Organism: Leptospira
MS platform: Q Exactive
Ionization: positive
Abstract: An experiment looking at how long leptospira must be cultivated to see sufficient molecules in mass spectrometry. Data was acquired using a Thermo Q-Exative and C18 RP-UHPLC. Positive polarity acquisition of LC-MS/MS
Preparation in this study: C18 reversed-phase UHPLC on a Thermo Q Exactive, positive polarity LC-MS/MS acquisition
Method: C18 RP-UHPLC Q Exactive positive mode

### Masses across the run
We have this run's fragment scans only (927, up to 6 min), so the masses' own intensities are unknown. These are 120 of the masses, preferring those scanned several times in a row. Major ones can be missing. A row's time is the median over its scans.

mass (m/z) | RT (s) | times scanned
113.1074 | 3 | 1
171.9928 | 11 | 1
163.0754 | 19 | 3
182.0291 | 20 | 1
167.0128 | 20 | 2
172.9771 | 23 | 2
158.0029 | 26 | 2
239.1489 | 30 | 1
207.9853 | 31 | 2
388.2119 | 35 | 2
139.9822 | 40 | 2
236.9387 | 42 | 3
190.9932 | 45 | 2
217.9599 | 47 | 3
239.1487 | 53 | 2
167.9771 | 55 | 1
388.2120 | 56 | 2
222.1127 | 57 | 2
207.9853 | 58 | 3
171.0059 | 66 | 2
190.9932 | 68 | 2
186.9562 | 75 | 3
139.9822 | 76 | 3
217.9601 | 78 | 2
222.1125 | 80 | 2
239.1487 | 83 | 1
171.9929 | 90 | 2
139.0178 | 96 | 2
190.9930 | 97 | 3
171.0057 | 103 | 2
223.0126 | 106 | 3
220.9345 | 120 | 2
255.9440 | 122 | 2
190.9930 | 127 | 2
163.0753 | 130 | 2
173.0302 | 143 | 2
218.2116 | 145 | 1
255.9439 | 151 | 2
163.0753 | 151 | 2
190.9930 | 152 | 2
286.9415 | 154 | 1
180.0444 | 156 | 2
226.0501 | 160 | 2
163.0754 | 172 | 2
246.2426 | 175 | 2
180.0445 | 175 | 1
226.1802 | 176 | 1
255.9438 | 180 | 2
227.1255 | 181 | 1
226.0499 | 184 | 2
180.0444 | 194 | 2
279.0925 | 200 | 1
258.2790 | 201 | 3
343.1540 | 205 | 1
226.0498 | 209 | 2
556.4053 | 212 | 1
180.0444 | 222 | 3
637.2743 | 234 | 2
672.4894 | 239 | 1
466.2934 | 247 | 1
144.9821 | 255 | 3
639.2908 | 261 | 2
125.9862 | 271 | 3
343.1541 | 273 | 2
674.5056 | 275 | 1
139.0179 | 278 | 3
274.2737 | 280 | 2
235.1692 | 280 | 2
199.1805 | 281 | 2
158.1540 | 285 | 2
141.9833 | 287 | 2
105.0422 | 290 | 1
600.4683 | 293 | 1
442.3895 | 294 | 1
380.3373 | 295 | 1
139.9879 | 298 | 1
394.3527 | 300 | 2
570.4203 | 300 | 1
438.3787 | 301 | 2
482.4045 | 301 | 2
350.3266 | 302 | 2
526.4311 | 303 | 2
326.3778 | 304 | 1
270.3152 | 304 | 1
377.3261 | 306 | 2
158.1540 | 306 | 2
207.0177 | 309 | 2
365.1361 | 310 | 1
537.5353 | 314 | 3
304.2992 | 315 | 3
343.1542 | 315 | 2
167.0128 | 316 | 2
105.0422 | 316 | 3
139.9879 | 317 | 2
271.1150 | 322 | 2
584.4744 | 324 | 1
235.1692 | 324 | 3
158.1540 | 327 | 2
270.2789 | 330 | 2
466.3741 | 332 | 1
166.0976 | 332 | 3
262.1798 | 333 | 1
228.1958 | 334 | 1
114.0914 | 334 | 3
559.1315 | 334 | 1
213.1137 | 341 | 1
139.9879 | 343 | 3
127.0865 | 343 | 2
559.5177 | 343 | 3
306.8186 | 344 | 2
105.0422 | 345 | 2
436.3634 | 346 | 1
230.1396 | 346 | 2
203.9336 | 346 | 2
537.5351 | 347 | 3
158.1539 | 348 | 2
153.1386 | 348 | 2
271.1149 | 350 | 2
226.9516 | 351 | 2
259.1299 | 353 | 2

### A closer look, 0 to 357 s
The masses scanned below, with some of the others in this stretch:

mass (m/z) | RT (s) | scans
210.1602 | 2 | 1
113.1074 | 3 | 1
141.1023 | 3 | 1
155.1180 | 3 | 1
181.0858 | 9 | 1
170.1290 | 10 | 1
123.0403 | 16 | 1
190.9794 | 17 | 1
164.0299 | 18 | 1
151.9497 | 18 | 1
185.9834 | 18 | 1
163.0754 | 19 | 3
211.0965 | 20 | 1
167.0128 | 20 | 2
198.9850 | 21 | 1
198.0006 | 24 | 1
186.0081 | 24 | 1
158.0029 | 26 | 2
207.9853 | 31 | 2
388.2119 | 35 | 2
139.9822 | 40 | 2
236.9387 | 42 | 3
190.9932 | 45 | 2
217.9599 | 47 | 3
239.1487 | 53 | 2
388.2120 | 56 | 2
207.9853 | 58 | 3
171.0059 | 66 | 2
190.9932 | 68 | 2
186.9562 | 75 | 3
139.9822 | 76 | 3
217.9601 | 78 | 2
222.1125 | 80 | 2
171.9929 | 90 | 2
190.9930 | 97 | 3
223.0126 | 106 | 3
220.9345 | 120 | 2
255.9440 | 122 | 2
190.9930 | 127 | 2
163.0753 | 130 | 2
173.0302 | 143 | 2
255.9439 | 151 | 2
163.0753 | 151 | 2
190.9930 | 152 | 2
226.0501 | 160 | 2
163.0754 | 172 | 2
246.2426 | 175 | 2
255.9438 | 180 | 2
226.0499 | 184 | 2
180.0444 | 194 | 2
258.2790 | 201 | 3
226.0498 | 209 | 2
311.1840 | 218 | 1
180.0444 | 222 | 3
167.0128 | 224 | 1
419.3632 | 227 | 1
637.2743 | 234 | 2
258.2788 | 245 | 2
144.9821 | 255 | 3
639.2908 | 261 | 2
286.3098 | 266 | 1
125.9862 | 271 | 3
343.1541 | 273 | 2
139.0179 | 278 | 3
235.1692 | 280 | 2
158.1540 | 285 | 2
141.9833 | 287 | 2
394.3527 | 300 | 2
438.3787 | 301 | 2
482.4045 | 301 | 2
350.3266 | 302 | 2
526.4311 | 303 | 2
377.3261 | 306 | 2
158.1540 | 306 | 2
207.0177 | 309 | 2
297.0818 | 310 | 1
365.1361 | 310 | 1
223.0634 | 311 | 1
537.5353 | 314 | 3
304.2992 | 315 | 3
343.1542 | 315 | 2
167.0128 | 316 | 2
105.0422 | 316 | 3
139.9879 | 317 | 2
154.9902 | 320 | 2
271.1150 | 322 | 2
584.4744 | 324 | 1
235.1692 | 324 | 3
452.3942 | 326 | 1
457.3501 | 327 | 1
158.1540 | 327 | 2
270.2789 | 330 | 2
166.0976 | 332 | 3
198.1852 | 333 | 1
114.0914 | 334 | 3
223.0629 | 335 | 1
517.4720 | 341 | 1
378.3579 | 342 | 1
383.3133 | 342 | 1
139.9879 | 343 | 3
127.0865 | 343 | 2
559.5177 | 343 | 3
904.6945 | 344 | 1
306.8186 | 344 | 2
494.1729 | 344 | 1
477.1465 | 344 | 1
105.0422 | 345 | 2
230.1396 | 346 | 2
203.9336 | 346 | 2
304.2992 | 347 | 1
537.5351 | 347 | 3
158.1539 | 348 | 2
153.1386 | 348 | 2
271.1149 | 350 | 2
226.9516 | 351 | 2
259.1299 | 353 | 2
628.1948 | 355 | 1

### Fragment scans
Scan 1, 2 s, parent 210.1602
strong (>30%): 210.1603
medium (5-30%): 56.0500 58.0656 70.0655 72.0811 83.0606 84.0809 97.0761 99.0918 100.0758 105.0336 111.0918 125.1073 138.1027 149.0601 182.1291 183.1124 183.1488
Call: Tentative composition C11H20N3O+. (p = 0.63).
Fragment ions:
- 56.0500: C3H6N+ (loss of C8H14N2O)
- 58.0656: C3H8N+ (loss of C8H12N2O)
- 70.0655: C4H8N+ (loss of C7H12N2O)
- 72.0811: C4H10N+ (loss of C7H10N2O)
- 83.0606: C4H7N2+ (loss of C7H13NO)
- 84.0809: C5H10N+ (loss of C6H10N2O)
- 97.0761: C5H9N2+ (loss of C6H11NO)
- 99.0918: C5H11N2+ (loss of C6H9NO)
- 100.0758: C5H10NO+ (loss of C6H10N2)
- 105.0336: C7H5O+
- 111.0918: C6H11N2+ (loss of C5H9NO)
- 125.1073: C7H13N2+ (loss of C4H7NO)
- 138.1027: C7H12N3+ (loss of C4H8O)
- 182.1291: C9H16N3O+ (loss of C2H4)
- 183.1488: C10H19N2O+ (loss of HCN)
- 210.1603: precursor
Possible structures for C11H19N3O [M+H]+ (probability):
- 0.10 4-(5,7-dimethyl-2,3-dihydro-1H-1,4-diazepin-6-yl)morpholine, CC1=NCCNC(C)=C1N1CCOCC1
- 0.03 CC1CN(C(C)C)C(CC#N)C(=O)N1C
- 0.87 other

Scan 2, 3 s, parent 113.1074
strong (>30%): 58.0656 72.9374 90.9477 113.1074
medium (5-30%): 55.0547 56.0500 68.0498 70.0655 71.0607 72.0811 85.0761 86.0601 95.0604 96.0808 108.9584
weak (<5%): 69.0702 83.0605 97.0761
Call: Ion C6H13N2+, likely [M+H]+ of C6H12N2; structure open.

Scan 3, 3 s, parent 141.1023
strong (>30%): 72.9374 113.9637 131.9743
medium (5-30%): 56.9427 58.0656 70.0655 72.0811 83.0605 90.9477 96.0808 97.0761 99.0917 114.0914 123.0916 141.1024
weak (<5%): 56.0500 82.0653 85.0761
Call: Tentative composition C7H13N2O+. Much of the strong signal is not assigned to this ion.

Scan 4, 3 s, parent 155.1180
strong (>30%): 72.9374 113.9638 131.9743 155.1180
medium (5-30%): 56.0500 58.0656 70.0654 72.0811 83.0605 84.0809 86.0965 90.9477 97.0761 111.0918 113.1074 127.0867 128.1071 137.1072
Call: The ion is C8H15N2O+. Much of the strong signal is not assigned to this ion.

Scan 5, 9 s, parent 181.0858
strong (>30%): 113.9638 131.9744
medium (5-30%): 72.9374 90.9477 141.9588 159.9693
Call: Tentative composition C10H13O3+. Much of the strong signal is not assigned to this ion.

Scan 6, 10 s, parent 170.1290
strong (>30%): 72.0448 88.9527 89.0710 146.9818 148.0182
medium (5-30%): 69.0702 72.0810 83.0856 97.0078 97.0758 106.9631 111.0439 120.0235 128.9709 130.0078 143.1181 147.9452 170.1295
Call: Tentative composition C8H16N3O+. Another ion of the same compound would help confirm this. Much of the strong signal is not assigned to this ion.

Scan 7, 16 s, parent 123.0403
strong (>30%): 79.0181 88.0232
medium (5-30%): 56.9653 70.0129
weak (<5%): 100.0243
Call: Probably not a sample metabolite as such: magnesium adduct ion, MgC4H7N2O+. (p = 0.75)

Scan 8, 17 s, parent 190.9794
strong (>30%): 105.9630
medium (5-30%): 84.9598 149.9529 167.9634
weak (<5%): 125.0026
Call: Likely inorganic or metal-containing ion. (p = 0.80)

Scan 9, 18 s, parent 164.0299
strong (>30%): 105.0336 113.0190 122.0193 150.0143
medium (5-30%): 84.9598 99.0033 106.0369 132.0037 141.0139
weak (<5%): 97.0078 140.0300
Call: Precursor loses CH4O to 132.0037, C2H2O to 122.0193.

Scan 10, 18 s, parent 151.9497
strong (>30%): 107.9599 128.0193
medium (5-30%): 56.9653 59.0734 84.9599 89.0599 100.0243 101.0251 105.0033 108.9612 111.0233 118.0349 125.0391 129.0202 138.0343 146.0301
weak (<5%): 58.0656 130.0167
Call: Precursor loses CO2 to 107.9599.

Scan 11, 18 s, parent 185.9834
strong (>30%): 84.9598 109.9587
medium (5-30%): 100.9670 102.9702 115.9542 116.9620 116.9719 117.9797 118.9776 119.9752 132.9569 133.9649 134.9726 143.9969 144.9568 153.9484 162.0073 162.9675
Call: Likely inorganic or metal-containing ion. (p = 0.80)

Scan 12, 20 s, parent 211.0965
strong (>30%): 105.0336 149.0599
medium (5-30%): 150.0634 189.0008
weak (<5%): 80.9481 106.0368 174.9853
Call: Likely 2-(2-Hydroxyethoxy)ethyl benzoate, O=C(OCCOCCO)c1ccccc1 (C11H14O4, [M+H]+). (p = 0.75).
Fragment ions:
- 105.0336: C7H5O+ benzoyl
- 149.0599: C9H9O2+ (piece *CCOC(=O)c1ccccc1)
Possible structures for C11H14O4 [M+H]+ (probability):
- 0.75 2-(2-Hydroxyethoxy)ethyl benzoate, O=C(OCCOCCO)c1ccccc1
- 0.25 other

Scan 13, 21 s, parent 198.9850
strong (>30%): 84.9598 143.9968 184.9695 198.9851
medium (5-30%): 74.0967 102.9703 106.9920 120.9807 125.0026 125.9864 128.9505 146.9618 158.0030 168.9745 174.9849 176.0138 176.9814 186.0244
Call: Probably not a sample metabolite as such: calcium adduct ion, CaC5H7N2O2S+. (p = 0.62)

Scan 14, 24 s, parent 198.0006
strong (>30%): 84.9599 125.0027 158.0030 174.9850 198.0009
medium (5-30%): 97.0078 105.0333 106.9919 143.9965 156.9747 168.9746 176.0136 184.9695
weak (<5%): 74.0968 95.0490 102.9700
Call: Likely metal adduct ion. (p = 0.62)

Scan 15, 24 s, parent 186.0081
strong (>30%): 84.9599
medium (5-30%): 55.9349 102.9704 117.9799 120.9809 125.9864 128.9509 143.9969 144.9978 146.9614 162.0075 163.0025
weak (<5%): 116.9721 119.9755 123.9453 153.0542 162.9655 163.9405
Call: Likely inorganic or metal-containing ion. (p = 0.80)

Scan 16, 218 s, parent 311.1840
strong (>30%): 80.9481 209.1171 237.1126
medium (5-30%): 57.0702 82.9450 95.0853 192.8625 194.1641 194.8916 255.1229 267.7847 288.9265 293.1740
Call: Not annotated.

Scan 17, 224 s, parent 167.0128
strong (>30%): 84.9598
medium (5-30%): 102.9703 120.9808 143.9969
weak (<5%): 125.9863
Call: Probably not a sample metabolite as such: calcium adduct ion, CaC5H7N2O2+. (p = 0.89)

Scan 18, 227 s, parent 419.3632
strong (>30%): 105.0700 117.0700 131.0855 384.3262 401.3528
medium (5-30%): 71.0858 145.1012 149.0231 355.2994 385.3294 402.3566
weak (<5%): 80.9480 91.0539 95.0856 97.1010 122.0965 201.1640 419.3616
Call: Ion C26H47N2O2+, likely [M+H]+ of C26H46N2O2; structure open. (p = 0.84).
Fragment ions:
- 71.0858: C5H11+
- 91.0539: C7H7+
- 95.0856: C7H11+
- 97.1010: C7H13+
- 105.0700: C8H9+
- 117.0700: C9H9+
- 122.0965: C8H12N+
- 131.0855: C10H11+
- 145.1012: C11H13+
- 355.2994: C25H39O+
- 384.3262: C26H42NO+ (loss of H2O + NH3)
- 401.3528: C26H45N2O+ (loss of H2O)
- 419.3616: precursor

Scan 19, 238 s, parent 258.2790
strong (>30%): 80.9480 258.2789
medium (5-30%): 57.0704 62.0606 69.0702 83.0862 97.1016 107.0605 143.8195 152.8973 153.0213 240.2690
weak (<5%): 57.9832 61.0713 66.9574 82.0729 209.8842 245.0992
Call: The ion is C16H36NO+. This scan alone may not settle the call.

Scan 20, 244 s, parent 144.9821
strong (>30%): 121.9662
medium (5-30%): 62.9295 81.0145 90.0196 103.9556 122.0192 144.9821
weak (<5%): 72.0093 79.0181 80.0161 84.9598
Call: Likely inorganic or metal-containing ion. (p = 0.80)

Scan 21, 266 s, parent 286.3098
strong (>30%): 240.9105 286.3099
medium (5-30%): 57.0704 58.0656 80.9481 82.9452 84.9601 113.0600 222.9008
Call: No annotation.

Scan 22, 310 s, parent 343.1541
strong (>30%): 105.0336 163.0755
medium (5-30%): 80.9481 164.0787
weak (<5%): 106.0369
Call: Likely Di(propylene glycol) dibenzoate, CC(COCC(C)OC(=O)c1ccccc1)OC(=O)c1ccccc1 or a close isomer (C20H22O5, [M+H]+). (p = 0.84).
Fragment ions:
- 105.0336: C7H5O+
- 163.0755: C10H11O2+ (loss of C10H12O3)
Possible structures for C20H22O5 [M+H]+ (probability):
- 0.48 Di(propylene glycol) dibenzoate, CC(COCC(C)OC(=O)c1ccccc1)OC(=O)c1ccccc1
- 0.11 2-(2-benzoyloxypropoxy)propyl benzoate, CC(COC(=O)c1ccccc1)OCC(C)OC(=O)c1ccccc1
- 0.10 3-(3-benzoyloxypropoxy)propyl benzoate, O=C(OCCCOCCCOC(=O)c1ccccc1)c1ccccc1
- 0.09 2-(1-benzoyloxypropan-2-yloxy)propyl benzoate, CC(COC(=O)c1ccccc1)OC(C)COC(=O)c1ccccc1
- 0.22 other

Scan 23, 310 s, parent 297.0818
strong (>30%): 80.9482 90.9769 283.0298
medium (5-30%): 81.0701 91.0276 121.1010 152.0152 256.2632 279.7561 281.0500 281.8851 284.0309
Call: No confident match or formula.

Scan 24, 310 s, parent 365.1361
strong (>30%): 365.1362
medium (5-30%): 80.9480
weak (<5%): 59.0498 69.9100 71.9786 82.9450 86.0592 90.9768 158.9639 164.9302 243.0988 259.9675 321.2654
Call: Appears at about the same time as scan 22, and the two masses fit one molecule, C20H22O5, as [M+H]+ there and [M+Na]+ here. The ion is then C20H22NaO5+.

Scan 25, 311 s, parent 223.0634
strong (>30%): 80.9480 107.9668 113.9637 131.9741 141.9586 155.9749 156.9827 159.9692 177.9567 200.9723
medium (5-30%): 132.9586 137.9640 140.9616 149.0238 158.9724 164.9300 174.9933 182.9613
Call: Likely inorganic or metal-containing ion. (p = 0.80)

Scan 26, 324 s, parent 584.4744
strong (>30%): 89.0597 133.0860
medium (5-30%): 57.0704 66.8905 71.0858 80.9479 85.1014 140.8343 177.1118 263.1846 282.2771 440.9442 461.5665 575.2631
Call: [M+NH4]+ of C30H62O9; a weak lead is CCCCCCCCCCCCCCOCCOCCOCCOCCOCCOCCOCCOCCO or something close to it. (p = 0.57).
Fragment ions:
- 57.0704: C4H9+
- 71.0858: C5H11+
- 85.1014: C6H13+
- 89.0597: C4H9O2+
- 133.0860: C6H13O3+
- 177.1118: C8H17O4+
- 263.1846: C13H27O5+

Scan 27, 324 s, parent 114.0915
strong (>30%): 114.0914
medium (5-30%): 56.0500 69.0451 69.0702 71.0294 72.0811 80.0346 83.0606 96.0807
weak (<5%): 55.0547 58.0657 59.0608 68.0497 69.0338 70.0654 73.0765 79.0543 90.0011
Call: The ion is C6H12NO+.

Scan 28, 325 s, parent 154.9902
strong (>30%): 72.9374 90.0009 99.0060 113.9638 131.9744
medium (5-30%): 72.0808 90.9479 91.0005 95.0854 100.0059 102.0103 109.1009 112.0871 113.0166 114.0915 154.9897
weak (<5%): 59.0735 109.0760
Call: Probably not a sample metabolite as such: iron adduct ion, FeC4H7N2O+. (p = 0.91)

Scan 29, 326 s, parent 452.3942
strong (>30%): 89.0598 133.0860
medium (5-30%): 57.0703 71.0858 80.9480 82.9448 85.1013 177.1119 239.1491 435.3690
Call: [M+NH4]+ of C24H50O6; a weak lead is CCCCCCCCCCCCCCOCCOCCOCCOCCOCCO or something close to it. (p = 0.67).
Fragment ions:
- 57.0703: C4H9+
- 71.0858: C5H11+
- 85.1013: C6H13+
- 239.1491: C10H23O6+
- 435.3690: C24H51O6+ (loss of NH3)

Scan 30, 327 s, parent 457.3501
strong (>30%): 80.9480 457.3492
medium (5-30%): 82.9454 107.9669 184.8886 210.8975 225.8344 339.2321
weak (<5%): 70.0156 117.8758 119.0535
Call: Appears at about the same time as scan 29, and together they fit one molecule, C24H50O6, as [M+NH4]+ there and [M+Na]+ here. That would make the ion C24H50NaO6+.

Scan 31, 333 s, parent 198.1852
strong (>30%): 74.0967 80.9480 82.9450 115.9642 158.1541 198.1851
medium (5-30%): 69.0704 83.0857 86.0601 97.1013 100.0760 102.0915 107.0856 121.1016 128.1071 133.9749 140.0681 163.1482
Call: Ion C12H24NO+, likely [M+H]+ of C12H23NO; structure open. (p = 0.87).
Fragment ions:
- 69.0704: C5H9+ (loss of C7H15NO)
- 74.0967: C4H12N+ (loss of C8H12O)
- 83.0857: C6H11+ (loss of C6H13NO)
- 86.0601: C4H8NO+ (loss of C8H16)
- 97.1013: C7H13+ (loss of C5H11NO)
- 100.0760: C5H10NO+ (loss of C7H14)
- 102.0915: C5H12NO+ (loss of C7H12)
- 107.0856: C8H11+
- 121.1016: C9H13+
- 128.1071: C7H14NO+ (loss of C5H10)
- 158.1541: C9H20NO+ (loss of C3H4)
- 163.1482: C12H19+ (loss of H2O + NH3)
- 198.1851: precursor
Possible structures for C12H23NO [M+H]+ (probability):
- 0.25 Azacyclotridecan-2-one, O=C1CCCCCCCCCCCN1
- 0.05 N-butyloct-7-enamide, C=CCCCCCC(=O)NCCCC
- 0.70 other

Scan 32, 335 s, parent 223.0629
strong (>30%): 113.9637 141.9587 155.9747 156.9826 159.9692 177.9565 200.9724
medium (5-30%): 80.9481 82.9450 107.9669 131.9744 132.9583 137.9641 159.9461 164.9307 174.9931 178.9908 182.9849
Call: Likely inorganic or metal-containing ion. (p = 0.80)

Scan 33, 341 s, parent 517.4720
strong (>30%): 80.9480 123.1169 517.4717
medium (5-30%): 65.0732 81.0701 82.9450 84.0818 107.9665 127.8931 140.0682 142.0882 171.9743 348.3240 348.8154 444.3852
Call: Unknown.

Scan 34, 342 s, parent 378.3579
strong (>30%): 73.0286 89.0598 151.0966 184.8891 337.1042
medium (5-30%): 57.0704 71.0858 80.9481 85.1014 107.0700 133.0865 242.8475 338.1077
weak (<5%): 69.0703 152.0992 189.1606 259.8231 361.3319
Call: [M+NH4]+ of C21H44O4; a weak lead is 2-[2-(2-pentadecoxyethoxy)ethoxy]ethanol, CCCCCCCCCCCCCCCOCCOCCOCCO or something close to it. (p = 0.66).
Fragment ions:
- 57.0704: C4H9+
- 71.0858: C5H11+
- 73.0286: C3H5O2+
- 85.1014: C6H13+
- 107.0700: C4H11O3+
- 151.0966: C6H15O4+

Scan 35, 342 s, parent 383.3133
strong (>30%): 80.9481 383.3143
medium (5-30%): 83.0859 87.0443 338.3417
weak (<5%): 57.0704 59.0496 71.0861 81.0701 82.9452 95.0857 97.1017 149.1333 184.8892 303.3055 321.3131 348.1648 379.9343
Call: Elutes with scan 34, and together they fit one molecule, C21H44O4, as [M+NH4]+ there and [M+Na]+ here. That would make the ion C21H44NaO4+.

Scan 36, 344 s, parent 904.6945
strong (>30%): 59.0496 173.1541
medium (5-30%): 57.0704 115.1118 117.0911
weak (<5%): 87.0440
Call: Tentative composition C46H98NO15+. (p = 0.59).
Fragment ions:
- 57.0704: C4H9+
- 59.0496: C3H7O+
- 115.1118: C7H15O+
- 117.0911: C6H13O2+
- 173.1541: C10H21O2+

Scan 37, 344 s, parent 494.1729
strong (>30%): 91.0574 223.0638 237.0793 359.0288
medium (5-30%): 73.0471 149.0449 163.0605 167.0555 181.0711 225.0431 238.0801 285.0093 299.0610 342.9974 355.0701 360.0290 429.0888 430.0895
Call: Likely siloxane background ion. (p = 0.95)

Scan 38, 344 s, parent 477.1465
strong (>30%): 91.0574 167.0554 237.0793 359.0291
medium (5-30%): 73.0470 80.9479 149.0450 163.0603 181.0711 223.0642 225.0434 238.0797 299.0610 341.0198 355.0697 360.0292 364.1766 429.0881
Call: Likely siloxane background ion. (p = 0.95)

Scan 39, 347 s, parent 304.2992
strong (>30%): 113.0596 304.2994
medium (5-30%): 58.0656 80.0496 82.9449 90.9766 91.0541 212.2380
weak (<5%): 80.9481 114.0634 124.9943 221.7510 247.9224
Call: [M]+ of C21H38N: Benzododecinium, CCCCCCCCCCCC[N+](C)(C)Cc1ccccc1, or an isomer much like it.

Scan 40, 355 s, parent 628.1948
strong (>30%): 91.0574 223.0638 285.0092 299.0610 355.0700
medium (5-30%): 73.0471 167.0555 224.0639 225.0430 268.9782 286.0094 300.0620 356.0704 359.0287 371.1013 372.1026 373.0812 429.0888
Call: Likely siloxane background ion. (p = 0.95)

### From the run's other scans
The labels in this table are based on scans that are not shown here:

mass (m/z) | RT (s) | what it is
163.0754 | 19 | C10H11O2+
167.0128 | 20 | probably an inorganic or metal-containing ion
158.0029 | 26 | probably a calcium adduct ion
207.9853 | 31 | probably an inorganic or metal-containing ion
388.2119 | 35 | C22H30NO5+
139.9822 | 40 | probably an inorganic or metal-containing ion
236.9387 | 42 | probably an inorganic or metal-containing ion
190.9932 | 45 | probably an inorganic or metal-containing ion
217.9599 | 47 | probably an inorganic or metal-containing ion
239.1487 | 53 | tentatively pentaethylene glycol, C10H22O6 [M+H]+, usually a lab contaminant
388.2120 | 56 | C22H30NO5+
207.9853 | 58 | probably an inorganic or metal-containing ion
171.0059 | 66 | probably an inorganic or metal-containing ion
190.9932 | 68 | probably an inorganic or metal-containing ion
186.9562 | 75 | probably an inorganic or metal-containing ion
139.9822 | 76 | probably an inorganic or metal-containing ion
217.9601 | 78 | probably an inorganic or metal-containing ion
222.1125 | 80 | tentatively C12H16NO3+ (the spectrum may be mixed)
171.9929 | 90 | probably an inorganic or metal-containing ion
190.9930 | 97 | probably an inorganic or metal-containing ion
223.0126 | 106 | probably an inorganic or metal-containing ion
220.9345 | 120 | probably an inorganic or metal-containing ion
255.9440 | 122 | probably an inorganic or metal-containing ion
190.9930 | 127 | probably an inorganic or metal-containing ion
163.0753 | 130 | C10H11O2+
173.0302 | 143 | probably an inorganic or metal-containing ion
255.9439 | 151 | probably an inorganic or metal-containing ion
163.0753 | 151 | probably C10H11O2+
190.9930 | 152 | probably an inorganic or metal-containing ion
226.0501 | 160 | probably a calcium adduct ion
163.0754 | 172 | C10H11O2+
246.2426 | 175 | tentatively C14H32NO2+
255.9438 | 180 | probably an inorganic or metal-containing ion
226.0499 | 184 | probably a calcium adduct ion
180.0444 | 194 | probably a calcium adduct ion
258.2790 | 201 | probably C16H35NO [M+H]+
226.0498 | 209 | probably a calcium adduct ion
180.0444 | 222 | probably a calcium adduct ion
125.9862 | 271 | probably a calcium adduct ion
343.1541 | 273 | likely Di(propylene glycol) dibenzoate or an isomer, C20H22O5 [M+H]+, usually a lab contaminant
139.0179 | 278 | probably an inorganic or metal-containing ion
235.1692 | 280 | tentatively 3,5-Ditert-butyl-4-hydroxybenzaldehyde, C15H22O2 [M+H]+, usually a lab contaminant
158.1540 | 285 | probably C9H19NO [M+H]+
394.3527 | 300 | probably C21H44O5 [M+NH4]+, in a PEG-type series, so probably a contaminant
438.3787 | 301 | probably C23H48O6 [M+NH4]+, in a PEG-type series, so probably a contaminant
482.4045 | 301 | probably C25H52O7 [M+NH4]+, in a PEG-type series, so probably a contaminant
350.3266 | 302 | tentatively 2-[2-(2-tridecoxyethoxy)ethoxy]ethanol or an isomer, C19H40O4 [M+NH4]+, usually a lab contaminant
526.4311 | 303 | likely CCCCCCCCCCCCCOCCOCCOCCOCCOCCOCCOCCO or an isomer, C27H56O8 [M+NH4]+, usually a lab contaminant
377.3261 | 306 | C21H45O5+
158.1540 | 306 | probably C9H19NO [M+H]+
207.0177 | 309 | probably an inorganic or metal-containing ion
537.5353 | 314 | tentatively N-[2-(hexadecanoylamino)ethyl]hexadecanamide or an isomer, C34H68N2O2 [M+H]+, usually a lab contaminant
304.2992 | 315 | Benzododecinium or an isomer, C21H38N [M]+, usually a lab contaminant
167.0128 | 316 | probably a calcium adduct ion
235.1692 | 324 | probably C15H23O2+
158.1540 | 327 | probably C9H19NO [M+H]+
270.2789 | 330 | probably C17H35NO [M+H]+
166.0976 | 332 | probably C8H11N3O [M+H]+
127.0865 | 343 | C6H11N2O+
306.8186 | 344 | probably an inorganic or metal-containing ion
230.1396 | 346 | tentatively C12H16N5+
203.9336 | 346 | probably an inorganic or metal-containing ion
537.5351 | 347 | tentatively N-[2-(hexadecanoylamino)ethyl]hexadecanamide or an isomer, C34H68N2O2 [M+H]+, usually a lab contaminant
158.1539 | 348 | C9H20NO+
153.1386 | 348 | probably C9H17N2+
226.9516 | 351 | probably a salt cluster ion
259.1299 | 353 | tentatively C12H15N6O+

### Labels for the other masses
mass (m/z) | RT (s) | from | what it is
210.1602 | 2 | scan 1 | tentatively C11H20N3O+
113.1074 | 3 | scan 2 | probably C6H12N2 [M+H]+
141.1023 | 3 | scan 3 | tentatively C7H13N2O+ (the spectrum may be mixed)
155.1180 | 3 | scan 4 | probably C8H15N2O+ (the spectrum may be mixed)
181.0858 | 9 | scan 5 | tentatively C10H13O3+ (the spectrum may be mixed)
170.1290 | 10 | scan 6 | tentatively C8H16N3O+ (the spectrum may be mixed)
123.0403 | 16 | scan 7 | probably a magnesium adduct ion
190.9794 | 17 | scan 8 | probably an inorganic or metal-containing ion
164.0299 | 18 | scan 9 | unknown
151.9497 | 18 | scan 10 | unknown
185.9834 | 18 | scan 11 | probably an inorganic or metal-containing ion
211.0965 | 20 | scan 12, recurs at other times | likely 2-(2-Hydroxyethoxy)ethyl benzoate, C11H14O4 [M+H]+, usually a lab contaminant (perhaps background, or a peak's tail)
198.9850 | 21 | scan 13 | probably a calcium adduct ion
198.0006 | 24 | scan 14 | probably a metal adduct ion
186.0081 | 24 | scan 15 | probably an inorganic or metal-containing ion
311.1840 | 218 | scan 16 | unknown
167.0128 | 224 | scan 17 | probably a calcium adduct ion
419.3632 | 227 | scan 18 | probably C26H46N2O2 [M+H]+
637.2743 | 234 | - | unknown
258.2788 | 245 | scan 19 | probably C16H36NO+
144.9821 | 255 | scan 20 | probably an inorganic or metal-containing ion
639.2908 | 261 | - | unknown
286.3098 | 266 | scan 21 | unknown
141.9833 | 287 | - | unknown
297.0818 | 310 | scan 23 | unknown
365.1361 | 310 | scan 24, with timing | probably [M+Na]+ of the molecule that gives 343.1542 (likely Di(propylene glycol) dibenzoate or an isomer), usually a lab contaminant
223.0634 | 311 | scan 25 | probably an inorganic or metal-containing ion
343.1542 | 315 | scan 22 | likely Di(propylene glycol) dibenzoate or an isomer, C20H22O5 [M+H]+, usually a lab contaminant
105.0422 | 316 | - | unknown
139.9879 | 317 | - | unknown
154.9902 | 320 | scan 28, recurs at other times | probably an iron adduct ion (perhaps background, or a peak's tail)
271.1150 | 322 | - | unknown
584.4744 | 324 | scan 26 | tentatively CCCCCCCCCCCCCCOCCOCCOCCOCCOCCOCCOCCOCCO or an isomer, C30H62O9 [M+NH4]+, usually a lab contaminant
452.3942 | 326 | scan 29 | tentatively CCCCCCCCCCCCCCOCCOCCOCCOCCOCCO or an isomer, C24H50O6 [M+NH4]+, usually a lab contaminant
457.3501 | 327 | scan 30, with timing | probably [M+Na]+ of the molecule that gives 452.3942 (tentatively CCCCCCCCCCCCCCOCCOCCOCCOCCOCCO or an isomer), usually a lab contaminant
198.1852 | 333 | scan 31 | probably C12H23NO [M+H]+
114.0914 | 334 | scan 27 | probably C6H12NO+
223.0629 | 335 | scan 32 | probably an inorganic or metal-containing ion
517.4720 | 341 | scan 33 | unknown
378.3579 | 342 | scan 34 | tentatively 2-[2-(2-pentadecoxyethoxy)ethoxy]ethanol or an isomer, C21H44O4 [M+NH4]+, usually a lab contaminant
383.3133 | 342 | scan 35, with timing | probably [M+Na]+ of the molecule that gives 378.3579 (tentatively 2-[2-(2-pentadecoxyethoxy)ethoxy]ethanol or an isomer), usually a lab contaminant
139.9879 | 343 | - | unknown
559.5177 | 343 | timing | probably [M+Na]+ of the molecule that gives 537.5351 (tentatively N-[2-(hexadecanoylamino)ethyl]hexadecanamide or an isomer), usually a lab contaminant
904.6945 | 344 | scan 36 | tentatively C46H98NO15+
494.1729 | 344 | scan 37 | probably a siloxane background ion
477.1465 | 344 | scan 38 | probably a siloxane background ion
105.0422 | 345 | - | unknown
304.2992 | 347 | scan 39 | likely Benzododecinium or an isomer, C21H38N [M]+, usually a lab contaminant
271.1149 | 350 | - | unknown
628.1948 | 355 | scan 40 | probably a siloxane background ion

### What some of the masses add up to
- At 315 s, 2 masses probably come from one molecule, likely Di(propylene glycol) dibenzoate or an isomer (C20H22O5), usually a lab contaminant: 343.1542 [M+H]+ and 365.1361 [M+Na]+.
- At 326 s, 2 masses probably come from one molecule, tentatively CCCCCCCCCCCCCCOCCOCCOCCOCCOCCO or an isomer (C24H50O6), usually a lab contaminant: 452.3942 [M+NH4]+ and 457.3501 [M+Na]+.
- At 342 s, 2 masses probably come from one molecule, tentatively 2-[2-(2-pentadecoxyethoxy)ethoxy]ethanol or an isomer (C21H44O4), usually a lab contaminant: 378.3579 [M+NH4]+ and 383.3133 [M+Na]+.
- At 347 s, 2 masses probably come from one molecule, tentatively N-[2-(hexadecanoylamino)ethyl]hexadecanamide or an isomer (C34H68N2O2), usually a lab contaminant: 537.5351 [M+H]+ and 559.5177 [M+Na]+.